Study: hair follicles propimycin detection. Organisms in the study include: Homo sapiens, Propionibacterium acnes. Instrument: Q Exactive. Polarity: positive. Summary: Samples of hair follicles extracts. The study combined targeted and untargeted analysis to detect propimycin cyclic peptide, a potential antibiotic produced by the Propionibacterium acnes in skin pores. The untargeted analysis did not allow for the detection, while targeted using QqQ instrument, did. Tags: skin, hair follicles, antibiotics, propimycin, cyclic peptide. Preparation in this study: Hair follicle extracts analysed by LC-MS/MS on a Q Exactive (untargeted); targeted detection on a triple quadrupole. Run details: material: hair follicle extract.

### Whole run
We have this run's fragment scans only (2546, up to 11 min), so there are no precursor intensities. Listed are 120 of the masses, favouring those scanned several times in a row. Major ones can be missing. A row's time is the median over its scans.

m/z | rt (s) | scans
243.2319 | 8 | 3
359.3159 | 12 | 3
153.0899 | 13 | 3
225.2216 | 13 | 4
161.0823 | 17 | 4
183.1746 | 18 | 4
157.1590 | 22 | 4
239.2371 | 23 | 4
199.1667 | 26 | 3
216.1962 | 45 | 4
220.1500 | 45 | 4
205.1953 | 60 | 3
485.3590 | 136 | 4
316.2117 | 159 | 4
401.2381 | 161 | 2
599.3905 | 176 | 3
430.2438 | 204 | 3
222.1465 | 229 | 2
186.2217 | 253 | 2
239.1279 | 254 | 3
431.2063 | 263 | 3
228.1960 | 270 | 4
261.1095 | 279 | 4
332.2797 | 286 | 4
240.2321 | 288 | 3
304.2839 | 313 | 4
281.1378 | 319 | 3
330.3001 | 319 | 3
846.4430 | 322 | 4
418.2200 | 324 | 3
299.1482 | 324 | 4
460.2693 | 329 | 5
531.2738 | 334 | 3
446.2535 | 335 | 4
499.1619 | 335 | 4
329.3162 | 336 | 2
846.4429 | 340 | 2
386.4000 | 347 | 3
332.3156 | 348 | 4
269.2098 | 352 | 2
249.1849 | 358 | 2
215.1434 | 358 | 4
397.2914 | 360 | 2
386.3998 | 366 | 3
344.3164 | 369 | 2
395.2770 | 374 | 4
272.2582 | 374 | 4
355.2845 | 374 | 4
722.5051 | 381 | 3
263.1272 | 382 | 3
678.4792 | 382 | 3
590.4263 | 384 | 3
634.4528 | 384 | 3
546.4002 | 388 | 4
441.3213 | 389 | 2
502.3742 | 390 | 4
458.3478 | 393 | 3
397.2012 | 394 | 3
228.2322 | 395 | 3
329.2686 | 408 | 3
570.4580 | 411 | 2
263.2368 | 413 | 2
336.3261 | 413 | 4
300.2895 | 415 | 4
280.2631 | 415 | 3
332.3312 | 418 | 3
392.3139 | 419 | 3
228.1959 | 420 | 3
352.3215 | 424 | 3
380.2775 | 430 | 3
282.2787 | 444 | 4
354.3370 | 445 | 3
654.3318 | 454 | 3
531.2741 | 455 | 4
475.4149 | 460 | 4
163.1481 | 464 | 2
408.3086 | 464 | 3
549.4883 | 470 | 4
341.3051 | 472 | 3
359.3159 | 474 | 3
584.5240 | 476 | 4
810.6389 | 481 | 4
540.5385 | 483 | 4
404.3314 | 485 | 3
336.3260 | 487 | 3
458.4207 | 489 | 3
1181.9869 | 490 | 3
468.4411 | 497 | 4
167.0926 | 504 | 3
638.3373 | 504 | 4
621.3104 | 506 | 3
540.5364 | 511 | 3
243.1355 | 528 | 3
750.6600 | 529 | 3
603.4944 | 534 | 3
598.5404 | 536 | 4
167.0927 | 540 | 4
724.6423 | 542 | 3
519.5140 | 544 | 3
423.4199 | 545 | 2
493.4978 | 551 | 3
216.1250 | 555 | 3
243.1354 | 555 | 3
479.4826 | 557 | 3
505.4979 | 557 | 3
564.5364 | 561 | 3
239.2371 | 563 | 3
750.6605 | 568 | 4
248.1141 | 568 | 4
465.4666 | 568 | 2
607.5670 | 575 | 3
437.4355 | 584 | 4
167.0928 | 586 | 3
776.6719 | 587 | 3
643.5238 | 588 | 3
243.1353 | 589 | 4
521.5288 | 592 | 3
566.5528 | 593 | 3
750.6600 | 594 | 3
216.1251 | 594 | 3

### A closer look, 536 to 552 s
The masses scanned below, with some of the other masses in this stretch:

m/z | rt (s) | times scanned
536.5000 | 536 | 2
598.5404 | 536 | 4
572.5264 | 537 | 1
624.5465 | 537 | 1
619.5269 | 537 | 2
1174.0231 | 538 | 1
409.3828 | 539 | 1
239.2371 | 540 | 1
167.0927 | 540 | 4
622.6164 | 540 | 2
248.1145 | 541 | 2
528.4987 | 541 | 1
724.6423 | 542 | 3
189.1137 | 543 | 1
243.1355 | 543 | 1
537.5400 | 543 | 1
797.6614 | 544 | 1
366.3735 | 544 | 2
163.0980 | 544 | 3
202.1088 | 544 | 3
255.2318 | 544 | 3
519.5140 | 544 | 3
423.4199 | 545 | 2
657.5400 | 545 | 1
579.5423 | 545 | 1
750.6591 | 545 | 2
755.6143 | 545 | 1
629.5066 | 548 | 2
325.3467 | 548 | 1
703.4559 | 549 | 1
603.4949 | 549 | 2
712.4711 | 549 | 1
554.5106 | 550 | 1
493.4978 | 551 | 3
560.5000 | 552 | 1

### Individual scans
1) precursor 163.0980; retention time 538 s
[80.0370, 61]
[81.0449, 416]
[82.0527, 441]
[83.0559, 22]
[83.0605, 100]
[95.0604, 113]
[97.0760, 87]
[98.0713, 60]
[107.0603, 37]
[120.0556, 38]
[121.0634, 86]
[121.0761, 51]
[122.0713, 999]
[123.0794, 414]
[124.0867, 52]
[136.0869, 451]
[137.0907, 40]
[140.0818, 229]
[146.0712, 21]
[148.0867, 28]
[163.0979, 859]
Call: Composition C8H11N4+; not identified further. Estimated probability 1.00.
Peak assignments: 81.0449: C4H5N2+ (loss of C4H6N2); 83.0605: C4H7N2+ (loss of C4H4N2); 95.0604: C5H7N2+ (loss of C3H4N2); 97.0760: C5H9N2+ (loss of C3H2N2); 98.0713: C4H8N3+ (loss of C4H3N); 121.0761: C7H9N2+ (loss of CH2N2); 122.0713: C6H8N3+ (loss of C2H3N); 123.0794: C6H9N3+•; 124.0867: C6H10N3+ (loss of C2HN); 136.0869: C7H10N3+ (loss of HCN); 163.0979: C8H11N4+ precursor

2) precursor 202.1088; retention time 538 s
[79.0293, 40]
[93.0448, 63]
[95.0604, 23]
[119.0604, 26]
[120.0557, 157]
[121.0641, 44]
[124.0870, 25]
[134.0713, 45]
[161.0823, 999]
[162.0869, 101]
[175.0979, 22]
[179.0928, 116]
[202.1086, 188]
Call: Composition C10H12N5+; not identified further. Estimated probability 0.99.
Peak assignments: 79.0293: C4H3N2+; 93.0448: C5H5N2+; 120.0557: C6H6N3+ (loss of C4H6N2); 134.0713: C7H8N3+ (loss of C3H4N2); 161.0823: C8H9N4+ (loss of C2H3N); 202.1086: C10H12N5+ precursor

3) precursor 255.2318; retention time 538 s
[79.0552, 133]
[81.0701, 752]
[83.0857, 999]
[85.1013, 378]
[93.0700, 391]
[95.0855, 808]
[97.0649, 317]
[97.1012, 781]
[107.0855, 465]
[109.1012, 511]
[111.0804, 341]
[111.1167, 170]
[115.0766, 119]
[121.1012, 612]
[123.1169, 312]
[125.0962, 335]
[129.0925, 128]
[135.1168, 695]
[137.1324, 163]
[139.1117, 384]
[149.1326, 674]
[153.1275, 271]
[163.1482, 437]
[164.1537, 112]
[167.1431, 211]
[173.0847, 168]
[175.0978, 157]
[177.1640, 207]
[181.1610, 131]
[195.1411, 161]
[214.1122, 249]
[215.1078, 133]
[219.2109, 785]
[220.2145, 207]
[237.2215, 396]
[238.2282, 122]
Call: Composition C16H31O2+; not identified further. Estimated probability 1.00. Likely class: Fatty Acyls.
Peak assignments: 79.0552: C6H7+; 81.0701: C6H9+; 83.0857: C6H11+; 85.1013: C6H13+; 93.0700: C7H9+; 95.0855: C7H11+; 97.0649: C6H9O+; 97.1012: C7H13+; 107.0855: C8H11+; 109.1012: C8H13+; 111.0804: C7H11O+; 111.1167: C8H15+; 125.0962: C8H13O+; 137.1324: C10H17+; 139.1117: C9H15O+; 153.1275: C10H17O+; 167.1431: C11H19O+ (loss of C5H12O); 177.1640: C13H21+; 219.2109: C16H27+ (loss of 2 H2O); 237.2215: C16H29O+ (loss of H2O)

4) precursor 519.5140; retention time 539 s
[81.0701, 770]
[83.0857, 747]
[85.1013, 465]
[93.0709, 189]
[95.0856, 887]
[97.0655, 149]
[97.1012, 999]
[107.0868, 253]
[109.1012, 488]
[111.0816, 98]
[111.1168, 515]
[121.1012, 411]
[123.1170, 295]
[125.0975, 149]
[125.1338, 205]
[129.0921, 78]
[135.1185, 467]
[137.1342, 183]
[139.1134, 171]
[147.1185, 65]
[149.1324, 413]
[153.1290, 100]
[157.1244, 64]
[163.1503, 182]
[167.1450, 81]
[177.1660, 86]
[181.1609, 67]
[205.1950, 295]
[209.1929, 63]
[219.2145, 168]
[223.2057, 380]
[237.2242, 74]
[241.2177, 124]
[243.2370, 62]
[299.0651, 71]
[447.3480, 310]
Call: By mass alone: 149.1324 C11H17+, 111.1168 C8H15+, 109.1012 C8H13+, 97.1012 C7H13+, 97.0655 C6H9O+, 95.0856 C7H11+, 85.1013 C6H13+, 83.0857 C6H11+, 81.0701 C6H9+. Formula candidates: C35H67O2+ 0.45. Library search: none.

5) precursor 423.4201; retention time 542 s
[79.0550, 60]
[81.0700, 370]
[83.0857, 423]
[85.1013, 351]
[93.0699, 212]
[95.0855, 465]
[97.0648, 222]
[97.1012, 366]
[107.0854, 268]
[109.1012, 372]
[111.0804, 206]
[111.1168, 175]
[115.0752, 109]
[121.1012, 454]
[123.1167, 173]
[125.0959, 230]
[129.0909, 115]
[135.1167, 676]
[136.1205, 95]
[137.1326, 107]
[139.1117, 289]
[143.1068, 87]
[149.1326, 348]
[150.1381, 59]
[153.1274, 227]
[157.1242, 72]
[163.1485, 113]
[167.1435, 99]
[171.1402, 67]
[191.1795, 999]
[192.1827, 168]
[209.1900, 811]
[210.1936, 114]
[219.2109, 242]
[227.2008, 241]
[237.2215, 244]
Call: Likely formula C28H54O2 ([M+H]+, ion C28H55O2+). Estimated probability 0.92. Likely class: Fatty Acyls.
Peak assignments: 79.0550: C6H7+; 81.0700: C6H9+; 83.0857: C6H11+; 85.1013: C6H13+; 93.0699: C7H9+; 95.0855: C7H11+; 97.0648: C6H9O+; 97.1012: C7H13+; 107.0854: C8H11+; 109.1012: C8H13+; 111.0804: C7H11O+; 111.1168: C8H15+; 115.0752: C6H11O2+; 125.0959: C8H13O+; 129.0909: C7H13O2+; 137.1326: C10H17+; 139.1117: C9H15O+; 143.1068: C8H15O2+; 149.1326: C11H17+; 153.1274: C10H17O+; 163.1485: C12H19+; 167.1435: C11H19O+; 191.1795: C14H23+; 209.1900: C14H25O+; 219.2109: C16H27+; 227.2008: C14H27O2+; 237.2215: C16H29O+

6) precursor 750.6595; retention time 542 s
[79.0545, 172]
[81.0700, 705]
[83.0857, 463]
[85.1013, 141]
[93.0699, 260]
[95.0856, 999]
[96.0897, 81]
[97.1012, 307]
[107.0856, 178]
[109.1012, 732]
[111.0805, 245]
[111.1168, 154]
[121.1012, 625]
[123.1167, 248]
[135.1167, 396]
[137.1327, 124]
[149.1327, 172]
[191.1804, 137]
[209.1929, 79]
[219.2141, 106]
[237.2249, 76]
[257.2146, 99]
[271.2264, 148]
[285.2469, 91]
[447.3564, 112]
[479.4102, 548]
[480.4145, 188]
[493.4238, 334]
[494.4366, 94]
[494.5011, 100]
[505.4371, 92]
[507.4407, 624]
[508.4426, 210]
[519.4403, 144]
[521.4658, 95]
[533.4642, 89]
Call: Lipid: TG 43:2 (C46H84O6, [M+NH4]+).
Peak assignments: 79.0545: C6H7+; 81.0700: C6H9+; 83.0857: C6H11+; 85.1013: C6H13+; 93.0699: C7H9+; 95.0856: C7H11+; 97.1012: C7H13+; 107.0856: C8H11+; 109.1012: C8H13+; 111.0805: C7H11O+; 111.1168: C8H15+; 137.1327: C10H17+; 149.1327: C11H17+; 191.1804: C14H23+; 271.2264: C16H31O3+; 479.4102: C30H55O4+; 493.4238: C31H57O4+; 507.4407: C32H59O4+; 519.4403: C33H59O4+

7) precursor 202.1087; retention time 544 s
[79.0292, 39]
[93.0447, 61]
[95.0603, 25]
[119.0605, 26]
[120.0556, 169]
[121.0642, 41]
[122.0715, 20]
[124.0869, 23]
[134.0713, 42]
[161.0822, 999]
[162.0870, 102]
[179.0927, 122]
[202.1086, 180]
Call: Composition C10H12N5+; not identified further. Estimated probability 0.99.
Peak assignments: 93.0447: C5H5N2+; 120.0556: C6H6N3+ (loss of C4H6N2); 134.0713: C7H8N3+ (loss of C3H4N2); 161.0822: C8H9N4+ (loss of C2H3N); 202.1086: C10H12N5+ precursor

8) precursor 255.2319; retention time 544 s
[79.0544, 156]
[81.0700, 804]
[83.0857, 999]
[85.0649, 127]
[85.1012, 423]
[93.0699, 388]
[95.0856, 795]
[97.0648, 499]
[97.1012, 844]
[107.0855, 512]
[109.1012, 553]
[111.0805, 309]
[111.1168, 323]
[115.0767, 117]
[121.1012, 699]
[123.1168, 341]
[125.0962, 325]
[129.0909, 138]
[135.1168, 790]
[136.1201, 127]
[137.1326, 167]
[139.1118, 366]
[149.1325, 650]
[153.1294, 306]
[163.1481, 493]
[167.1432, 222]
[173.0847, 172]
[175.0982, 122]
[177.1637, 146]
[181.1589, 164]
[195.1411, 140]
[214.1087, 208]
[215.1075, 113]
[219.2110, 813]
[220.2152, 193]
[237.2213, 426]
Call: Composition C16H31O2+; not identified further. Estimated probability 1.00. Likely class: Fatty Acyls.
Peak assignments: 79.0544: C6H7+; 81.0700: C6H9+; 83.0857: C6H11+; 85.0649: C5H9O+; 85.1012: C6H13+; 93.0699: C7H9+; 95.0856: C7H11+; 97.0648: C6H9O+; 97.1012: C7H13+; 107.0855: C8H11+; 109.1012: C8H13+; 111.0805: C7H11O+; 111.1168: C8H15+; 125.0962: C8H13O+; 129.0909: C7H13O2+; 137.1326: C10H17+; 139.1118: C9H15O+; 167.1432: C11H19O+ (loss of C5H12O); 177.1637: C13H21+; 181.1589: C12H21O+ (loss of C4H10O); 219.2110: C16H27+ (loss of 2 H2O); 237.2213: C16H29O+ (loss of H2O)

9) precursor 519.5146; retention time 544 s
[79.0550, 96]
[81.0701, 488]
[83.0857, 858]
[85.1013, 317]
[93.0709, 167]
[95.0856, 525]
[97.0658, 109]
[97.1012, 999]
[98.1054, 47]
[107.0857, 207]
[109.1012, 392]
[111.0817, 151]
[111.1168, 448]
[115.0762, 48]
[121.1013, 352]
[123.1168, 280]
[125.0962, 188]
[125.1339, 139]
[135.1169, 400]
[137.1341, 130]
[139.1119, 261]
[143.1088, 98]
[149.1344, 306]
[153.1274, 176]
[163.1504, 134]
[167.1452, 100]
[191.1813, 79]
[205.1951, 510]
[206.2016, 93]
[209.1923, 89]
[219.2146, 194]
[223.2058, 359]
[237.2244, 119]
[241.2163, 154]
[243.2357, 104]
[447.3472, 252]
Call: Formula candidates: C35H67O2+ 0.54. If C35H67O2+: assigned product ions: 241.2163 C15H29O2+, 223.2058 C15H27O+, 205.1951 C15H25+, 153.1274 C10H17O+, 139.1119 C9H15O+, 125.0962 C8H13O+, 115.0762 C6H11O2+, 111.1168 C8H15+, 109.1012 C8H13+, 107.0857 C8H11+, 97.1012 C7H13+, 97.0658 C6H9O+, 95.0856 C7H11+, 85.1013 C6H13+, 83.0857 C6H11+, 81.0701 C6H9+, 79.0550 C6H7+. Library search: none.

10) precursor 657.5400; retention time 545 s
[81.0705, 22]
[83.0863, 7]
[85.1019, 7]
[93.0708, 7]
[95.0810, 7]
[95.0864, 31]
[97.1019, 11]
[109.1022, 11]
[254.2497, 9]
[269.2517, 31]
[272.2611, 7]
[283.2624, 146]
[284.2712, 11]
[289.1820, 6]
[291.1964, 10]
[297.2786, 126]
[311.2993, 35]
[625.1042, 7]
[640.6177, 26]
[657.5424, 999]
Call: By mass alone: 97.1019 C7H13+, 95.0864 C7H11+, 81.0705 C6H9+. No formula scored well. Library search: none.

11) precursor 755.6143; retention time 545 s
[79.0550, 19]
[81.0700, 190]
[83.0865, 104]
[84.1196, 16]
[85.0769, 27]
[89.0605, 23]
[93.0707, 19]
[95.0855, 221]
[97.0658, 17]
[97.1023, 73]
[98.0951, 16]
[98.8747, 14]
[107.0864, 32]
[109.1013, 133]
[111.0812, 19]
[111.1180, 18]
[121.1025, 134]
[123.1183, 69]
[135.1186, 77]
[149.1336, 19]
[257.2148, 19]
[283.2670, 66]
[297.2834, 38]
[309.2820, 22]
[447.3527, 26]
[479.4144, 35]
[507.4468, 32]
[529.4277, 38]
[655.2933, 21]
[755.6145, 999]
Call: Comes out with scan 6, and together they fit one molecule, C46H84O6, as [M+NH4]+ there and [M+Na]+ here. That would make the ion C46H84NaO6+.
Peak assignments: 79.0550: C6H7+; 81.0700: C6H9+; 83.0865: C6H11+; 93.0707: C7H9+; 95.0855: C7H11+; 97.0658: C6H9O+; 107.0864: C8H11+; 109.1013: C8H13+; 111.0812: C7H11O+; 529.4277: C34H57O4+; 755.6145: C46H84NaO6+ precursor

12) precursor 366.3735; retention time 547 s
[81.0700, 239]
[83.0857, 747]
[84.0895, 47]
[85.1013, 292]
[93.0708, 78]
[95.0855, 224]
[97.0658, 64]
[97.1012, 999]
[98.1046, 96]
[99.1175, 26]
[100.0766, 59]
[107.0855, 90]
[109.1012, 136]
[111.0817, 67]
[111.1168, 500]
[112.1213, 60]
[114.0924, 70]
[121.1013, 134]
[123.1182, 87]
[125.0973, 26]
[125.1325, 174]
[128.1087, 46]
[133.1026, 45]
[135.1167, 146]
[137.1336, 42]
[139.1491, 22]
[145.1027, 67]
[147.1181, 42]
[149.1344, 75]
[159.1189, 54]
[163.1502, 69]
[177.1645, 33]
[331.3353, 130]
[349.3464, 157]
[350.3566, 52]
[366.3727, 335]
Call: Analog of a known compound (NCCCCCCCCCCCCCCCC(=O)C1CCCCC1); mass difference +28.0313, +C2H4. Likely C24H47NO, observed as [M+H]+. Probably C2H4 more (chain two carbons longer, or two methyls); the site is not known. The scaffold is a hypothesis.
Peak assignments: 81.0700: C6H9+; 83.0857: C6H11+; 85.1013: C6H13+; 93.0708: C7H9+; 95.0855: C7H11+; 97.0658: C6H9O+; 97.1012: C7H13+; 100.0766: C5H10NO+; 107.0855: C8H11+; 109.1012: C8H13+; 111.1168: C8H15+; 125.1325: C9H17+; 139.1491: C10H19+; 177.1645: C13H21+; 331.3353: C24H43+ (loss of H2O + NH3); 349.3464: C24H45O+ (loss of NH3); 366.3727: C24H48NO+ precursor

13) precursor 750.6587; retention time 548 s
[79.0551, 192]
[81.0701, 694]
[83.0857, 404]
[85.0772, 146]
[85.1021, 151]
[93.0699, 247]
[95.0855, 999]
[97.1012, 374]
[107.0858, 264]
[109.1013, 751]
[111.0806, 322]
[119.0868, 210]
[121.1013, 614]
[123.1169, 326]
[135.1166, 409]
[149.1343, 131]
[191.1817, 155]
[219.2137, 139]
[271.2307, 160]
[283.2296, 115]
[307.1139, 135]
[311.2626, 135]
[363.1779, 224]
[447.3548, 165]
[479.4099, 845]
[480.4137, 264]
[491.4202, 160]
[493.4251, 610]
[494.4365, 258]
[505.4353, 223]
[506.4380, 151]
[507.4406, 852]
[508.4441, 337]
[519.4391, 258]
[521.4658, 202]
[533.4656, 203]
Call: Composition C46H88NO6+; not identified further. Estimated probability 1.00. Likely class: Glycerolipids.
Peak assignments: 79.0551: C6H7+; 81.0701: C6H9+; 83.0857: C6H11+; 85.1021: C6H13+; 93.0699: C7H9+; 95.0855: C7H11+; 97.1012: C7H13+; 107.0858: C8H11+; 109.1013: C8H13+; 111.0806: C7H11O+; 271.2307: C19H29N+•; 283.2296: C20H29N+•; 311.2626: C22H33N+•; 479.4099: C30H55O4+; 493.4251: C31H57O4+; 507.4406: C32H59O4+; 519.4391: C33H59O4+

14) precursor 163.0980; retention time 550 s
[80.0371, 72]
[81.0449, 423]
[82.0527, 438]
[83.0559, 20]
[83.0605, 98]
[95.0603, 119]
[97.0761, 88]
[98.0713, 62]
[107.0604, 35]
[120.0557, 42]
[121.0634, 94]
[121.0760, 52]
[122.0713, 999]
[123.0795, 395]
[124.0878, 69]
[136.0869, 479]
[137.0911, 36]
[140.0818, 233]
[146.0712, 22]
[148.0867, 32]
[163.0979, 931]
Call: Composition C8H11N4+; not identified further. Estimated probability 1.00.
Peak assignments: 81.0449: C4H5N2+ (loss of C4H6N2); 83.0605: C4H7N2+ (loss of C4H4N2); 95.0603: C5H7N2+ (loss of C3H4N2); 97.0761: C5H9N2+ (loss of C3H2N2); 98.0713: C4H8N3+ (loss of C4H3N); 120.0557: C6H6N3+ (loss of C2H5N); 121.0760: C7H9N2+ (loss of CH2N2); 122.0713: C6H8N3+ (loss of C2H3N); 123.0795: C6H9N3+•; 124.0878: C6H10N3+ (loss of C2HN); 136.0869: C7H10N3+ (loss of HCN); 163.0979: C8H11N4+ precursor

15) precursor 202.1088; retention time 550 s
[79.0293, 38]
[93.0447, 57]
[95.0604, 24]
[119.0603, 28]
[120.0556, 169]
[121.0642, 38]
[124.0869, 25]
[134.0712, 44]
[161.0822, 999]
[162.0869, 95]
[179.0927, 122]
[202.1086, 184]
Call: Composition C10H12N5+; not identified further. Estimated probability 0.99.
Peak assignments: 93.0447: C5H5N2+; 120.0556: C6H6N3+ (loss of C4H6N2); 134.0712: C7H8N3+ (loss of C3H4N2); 161.0822: C8H9N4+ (loss of C2H3N); 202.1086: C10H12N5+ precursor

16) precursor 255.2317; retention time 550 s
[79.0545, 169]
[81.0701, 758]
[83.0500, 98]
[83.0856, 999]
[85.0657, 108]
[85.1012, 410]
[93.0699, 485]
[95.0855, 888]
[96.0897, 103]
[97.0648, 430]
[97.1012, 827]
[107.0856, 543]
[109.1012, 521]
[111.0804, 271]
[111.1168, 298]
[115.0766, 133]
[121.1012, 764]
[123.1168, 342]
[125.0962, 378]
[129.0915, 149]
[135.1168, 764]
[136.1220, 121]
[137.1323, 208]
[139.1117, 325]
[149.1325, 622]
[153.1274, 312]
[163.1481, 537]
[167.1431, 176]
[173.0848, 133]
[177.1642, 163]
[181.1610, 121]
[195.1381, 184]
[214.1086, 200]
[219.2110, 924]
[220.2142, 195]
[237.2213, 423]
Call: Composition C16H31O2+; not identified further. Estimated probability 1.00. Likely class: Fatty Acyls.
Peak assignments: 79.0545: C6H7+; 81.0701: C6H9+; 83.0500: C5H7O+; 83.0856: C6H11+; 85.0657: C5H9O+; 85.1012: C6H13+; 93.0699: C7H9+; 95.0855: C7H11+; 97.0648: C6H9O+; 97.1012: C7H13+; 107.0856: C8H11+; 109.1012: C8H13+; 111.0804: C7H11O+; 111.1168: C8H15+; 125.0962: C8H13O+; 129.0915: C7H13O2+; 137.1323: C10H17+; 139.1117: C9H15O+; 153.1274: C10H17O+; 167.1431: C11H19O+ (loss of C5H12O); 177.1642: C13H21+; 219.2110: C16H27+ (loss of 2 H2O); 237.2213: C16H29O+ (loss of H2O)

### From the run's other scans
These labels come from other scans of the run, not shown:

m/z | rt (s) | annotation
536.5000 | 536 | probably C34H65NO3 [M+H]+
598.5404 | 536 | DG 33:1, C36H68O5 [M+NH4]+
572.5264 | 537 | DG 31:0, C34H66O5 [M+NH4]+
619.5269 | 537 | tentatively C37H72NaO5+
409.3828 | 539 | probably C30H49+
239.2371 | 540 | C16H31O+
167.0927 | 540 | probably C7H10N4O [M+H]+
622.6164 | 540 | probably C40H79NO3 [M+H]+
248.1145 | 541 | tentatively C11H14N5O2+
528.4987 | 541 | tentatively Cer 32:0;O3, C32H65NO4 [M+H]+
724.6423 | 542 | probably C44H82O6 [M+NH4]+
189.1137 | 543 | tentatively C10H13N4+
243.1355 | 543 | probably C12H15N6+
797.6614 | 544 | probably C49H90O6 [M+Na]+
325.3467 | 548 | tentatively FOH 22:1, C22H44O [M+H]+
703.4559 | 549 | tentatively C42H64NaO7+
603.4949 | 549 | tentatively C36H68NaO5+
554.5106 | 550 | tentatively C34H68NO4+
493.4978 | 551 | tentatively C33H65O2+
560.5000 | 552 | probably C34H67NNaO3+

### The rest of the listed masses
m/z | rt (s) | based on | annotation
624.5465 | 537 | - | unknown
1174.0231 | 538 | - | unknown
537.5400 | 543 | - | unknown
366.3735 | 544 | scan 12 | probably C24H47NO [M+H]+
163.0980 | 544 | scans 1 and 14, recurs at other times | C8H11N4+ (perhaps background, or a peak's tail)
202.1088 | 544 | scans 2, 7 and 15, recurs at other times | C10H12N5+ (perhaps background, or a peak's tail)
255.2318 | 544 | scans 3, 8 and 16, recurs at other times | C16H31O2+ (perhaps background, or a peak's tail)
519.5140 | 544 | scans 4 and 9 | unknown
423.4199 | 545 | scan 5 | probably C28H54O2 [M+H]+
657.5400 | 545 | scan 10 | unknown
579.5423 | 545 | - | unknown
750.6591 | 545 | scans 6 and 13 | TG 43:2, C46H84O6 [M+NH4]+
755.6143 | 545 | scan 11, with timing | probably [M+Na]+ of the molecule that gives 750.6591 (TG 43:2)
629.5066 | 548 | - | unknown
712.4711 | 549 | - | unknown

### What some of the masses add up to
- At 545 s, 2 masses probably come from one molecule, TG 43:2 (C46H84O6): 750.6591 [M+NH4]+ and 755.6143 [M+Na]+.